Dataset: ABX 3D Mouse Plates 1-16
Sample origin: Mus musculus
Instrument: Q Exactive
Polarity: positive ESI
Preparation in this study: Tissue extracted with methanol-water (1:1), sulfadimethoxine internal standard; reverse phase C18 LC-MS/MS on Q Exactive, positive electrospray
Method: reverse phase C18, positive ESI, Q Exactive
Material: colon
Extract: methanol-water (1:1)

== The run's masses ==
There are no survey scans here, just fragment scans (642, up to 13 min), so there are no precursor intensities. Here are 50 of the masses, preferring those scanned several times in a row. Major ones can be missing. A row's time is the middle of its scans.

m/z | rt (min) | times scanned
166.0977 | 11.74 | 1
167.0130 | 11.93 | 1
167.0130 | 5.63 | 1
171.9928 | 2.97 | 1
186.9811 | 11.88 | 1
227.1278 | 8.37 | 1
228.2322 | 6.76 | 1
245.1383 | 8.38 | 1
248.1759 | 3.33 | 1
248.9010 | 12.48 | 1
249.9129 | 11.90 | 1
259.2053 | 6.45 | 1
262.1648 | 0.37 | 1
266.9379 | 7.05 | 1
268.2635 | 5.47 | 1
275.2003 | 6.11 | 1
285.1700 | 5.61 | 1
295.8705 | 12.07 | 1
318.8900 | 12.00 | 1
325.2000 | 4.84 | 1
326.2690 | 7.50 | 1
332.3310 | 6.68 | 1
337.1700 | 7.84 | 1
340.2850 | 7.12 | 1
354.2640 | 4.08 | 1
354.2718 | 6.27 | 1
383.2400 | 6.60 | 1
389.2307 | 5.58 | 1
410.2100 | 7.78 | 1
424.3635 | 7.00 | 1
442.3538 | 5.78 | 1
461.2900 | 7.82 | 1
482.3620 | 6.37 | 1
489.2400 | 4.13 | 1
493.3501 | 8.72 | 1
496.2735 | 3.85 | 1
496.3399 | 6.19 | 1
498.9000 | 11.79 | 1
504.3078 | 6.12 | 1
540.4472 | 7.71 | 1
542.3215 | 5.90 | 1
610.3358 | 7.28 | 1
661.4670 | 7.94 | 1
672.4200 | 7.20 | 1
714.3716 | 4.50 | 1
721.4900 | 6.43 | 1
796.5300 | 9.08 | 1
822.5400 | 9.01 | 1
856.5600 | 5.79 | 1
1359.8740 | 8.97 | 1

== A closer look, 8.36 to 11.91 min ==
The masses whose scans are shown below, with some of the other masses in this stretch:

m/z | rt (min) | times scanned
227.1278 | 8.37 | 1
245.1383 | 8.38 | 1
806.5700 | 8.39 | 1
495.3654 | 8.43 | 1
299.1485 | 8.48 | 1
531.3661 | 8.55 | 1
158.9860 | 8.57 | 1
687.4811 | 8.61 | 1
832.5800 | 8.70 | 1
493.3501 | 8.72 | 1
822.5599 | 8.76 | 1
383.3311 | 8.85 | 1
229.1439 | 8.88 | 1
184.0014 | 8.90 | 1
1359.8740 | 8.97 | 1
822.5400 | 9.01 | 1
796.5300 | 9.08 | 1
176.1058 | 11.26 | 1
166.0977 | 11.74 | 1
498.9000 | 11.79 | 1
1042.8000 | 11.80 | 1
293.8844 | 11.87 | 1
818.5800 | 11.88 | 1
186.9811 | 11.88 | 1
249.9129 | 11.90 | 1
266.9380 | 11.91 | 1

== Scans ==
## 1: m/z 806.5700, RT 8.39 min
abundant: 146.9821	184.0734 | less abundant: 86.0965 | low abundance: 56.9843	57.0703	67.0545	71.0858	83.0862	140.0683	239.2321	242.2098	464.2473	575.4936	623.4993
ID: Ion formula probably C44H82NNaO8P+. Likely class: Glycerophospholipids.
Fragment ions: 71.0858 C5H11+; 86.0965 C5H12N+; 140.0683 C5H11NNaO2+; 146.9821 C2H5NaO4P+

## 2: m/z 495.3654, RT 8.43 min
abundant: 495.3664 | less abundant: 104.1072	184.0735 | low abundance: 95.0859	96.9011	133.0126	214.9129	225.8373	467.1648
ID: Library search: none. No confident formula. Fragments with one fitting formula: 104.1072 C5H14NO+, 95.0859 C7H11+. Often a marker: 104.1072 (choline); isomers are possible.

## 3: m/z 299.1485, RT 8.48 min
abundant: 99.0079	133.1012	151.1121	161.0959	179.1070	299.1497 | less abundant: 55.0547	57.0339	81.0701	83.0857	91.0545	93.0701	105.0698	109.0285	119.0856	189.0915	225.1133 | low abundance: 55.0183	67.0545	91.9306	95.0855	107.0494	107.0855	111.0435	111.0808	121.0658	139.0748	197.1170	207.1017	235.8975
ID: C15H23O6+; most likely C15H22O6 as [M+H]+. No structure assigned.
Fragment ions: 55.0183 C3H3O+; 55.0547 C4H7+; 57.0339 C3H5O+; 67.0545 C5H7+; 81.0701 C6H9+; 83.0857 C6H11+; 91.0545 C7H7+; 93.0701 C7H9+; 95.0855 C7H11+; 99.0079 C4H3O3+; 105.0698 C8H9+; 107.0494 C7H7O+; 107.0855 C8H11+; 109.0285 C6H5O2+; 111.0435 C6H7O2+; 111.0808 C7H11O+; 119.0856 C9H11+; 121.0658 C8H9O+; 133.1012 C10H13+; 139.0748 C8H11O2+; 151.1121 C10H15O+; 161.0959 C11H13O+; 179.1070 C11H15O2+; 189.0915 C12H13O2+; 197.1170 C11H17O3+; 207.1017 C12H15O3+; 225.1133 C12H17O4+; 299.1497 C15H23O6+ precursor

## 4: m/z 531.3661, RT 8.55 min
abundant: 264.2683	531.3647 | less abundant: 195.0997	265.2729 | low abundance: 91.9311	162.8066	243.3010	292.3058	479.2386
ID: Ion formula probably C30H52NaO6+. This scan alone may not settle the call.

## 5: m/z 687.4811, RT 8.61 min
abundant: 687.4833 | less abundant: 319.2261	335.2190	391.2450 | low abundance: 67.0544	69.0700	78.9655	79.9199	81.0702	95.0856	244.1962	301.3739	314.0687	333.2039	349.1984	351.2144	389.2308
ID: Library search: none. No confident formula. Fragments with one fitting formula: 95.0856 C7H11+, 81.0702 C6H9+, 69.0700 C5H9+, 67.0544 C5H7+.

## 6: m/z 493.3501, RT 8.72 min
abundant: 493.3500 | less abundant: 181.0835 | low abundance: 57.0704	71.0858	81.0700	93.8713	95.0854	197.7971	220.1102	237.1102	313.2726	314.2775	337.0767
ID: Ion formula probably C27H50NaO6+.
Fragment ions: 57.0704 C4H9+; 71.0858 C5H11+; 81.0700 C6H9+; 95.0854 C7H11+; 181.0835 C8H14NaO3+; 237.1102 C11H18NaO4+; 493.3500 C27H50NaO6+ precursor

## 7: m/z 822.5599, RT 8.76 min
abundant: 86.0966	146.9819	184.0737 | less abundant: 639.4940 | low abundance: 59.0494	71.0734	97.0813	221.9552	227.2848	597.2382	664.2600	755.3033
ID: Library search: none. No confident formula. Fragments with one fitting formula: 86.0966 C5H12N+, 59.0494 C3H7O+.

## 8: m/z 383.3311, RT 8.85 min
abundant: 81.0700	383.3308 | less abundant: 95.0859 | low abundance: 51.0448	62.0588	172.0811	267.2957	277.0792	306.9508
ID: Ion formula probably C27H43O+.
Fragment ions: 81.0700 C6H9+; 95.0859 C7H11+; 383.3308 C27H43O+ precursor
Possible structures for C27H42O [M+H]+ (probability): 3,5-cholestadien-7-one, CC(C)CCCC(C)C1CCC2C3C(=O)C=C4C=CCCC4(C)C3CCC12C, p=0.38; CC(C)CCCC(C)C1CCC2C3C(C=O)=C4C=CCCC4(C)C3CCC12C, p=0.07; CC(C)CCCC(C)C1CCC2C3CC=C4C(=O)C=CCC4(C)C3CCC12C, p=0.03; none of these, p=0.52

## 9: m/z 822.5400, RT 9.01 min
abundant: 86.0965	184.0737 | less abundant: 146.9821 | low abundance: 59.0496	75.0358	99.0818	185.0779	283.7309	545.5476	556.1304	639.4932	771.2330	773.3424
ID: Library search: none. No confident formula. Fragments with one fitting formula: 86.0965 C5H12N+, 59.0496 C3H7O+.

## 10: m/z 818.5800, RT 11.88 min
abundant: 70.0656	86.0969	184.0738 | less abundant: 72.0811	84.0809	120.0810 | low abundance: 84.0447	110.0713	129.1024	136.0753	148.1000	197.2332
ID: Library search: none. No confident formula. Fragments with one fitting formula: 129.1024 C6H13N2O+, 120.0810 C8H10N+, 110.0713 C5H8N3+, 86.0969 C5H12N+, 84.0809 C5H10N+, 84.0447 C4H6NO+, 72.0811 C4H10N+, 70.0656 C4H8N+. Often a marker: 84.0809 (lysine or pipecolate immonium), 70.0656 (proline immonium); isomers are possible.

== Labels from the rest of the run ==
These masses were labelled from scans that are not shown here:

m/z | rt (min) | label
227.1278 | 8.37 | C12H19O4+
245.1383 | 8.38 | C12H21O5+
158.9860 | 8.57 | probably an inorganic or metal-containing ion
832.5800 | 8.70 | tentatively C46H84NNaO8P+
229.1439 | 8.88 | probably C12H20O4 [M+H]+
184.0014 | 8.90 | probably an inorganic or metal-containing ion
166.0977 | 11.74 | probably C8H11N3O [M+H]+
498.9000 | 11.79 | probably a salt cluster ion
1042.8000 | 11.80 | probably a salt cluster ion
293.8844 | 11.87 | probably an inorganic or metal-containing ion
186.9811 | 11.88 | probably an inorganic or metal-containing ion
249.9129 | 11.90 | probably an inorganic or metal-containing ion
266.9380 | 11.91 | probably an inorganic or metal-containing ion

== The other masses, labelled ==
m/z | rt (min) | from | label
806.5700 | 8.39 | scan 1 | tentatively C44H82NNaO8P+
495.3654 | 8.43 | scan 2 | no label
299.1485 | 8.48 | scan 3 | probably C15H22O6 [M+H]+
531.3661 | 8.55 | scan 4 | tentatively C30H52NaO6+
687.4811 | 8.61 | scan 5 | no label
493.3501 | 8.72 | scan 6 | tentatively C27H50NaO6+
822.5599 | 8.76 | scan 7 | no label
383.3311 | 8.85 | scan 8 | tentatively C27H43O+
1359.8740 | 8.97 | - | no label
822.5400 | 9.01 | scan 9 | no label
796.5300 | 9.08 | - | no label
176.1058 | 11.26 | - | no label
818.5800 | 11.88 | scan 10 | no label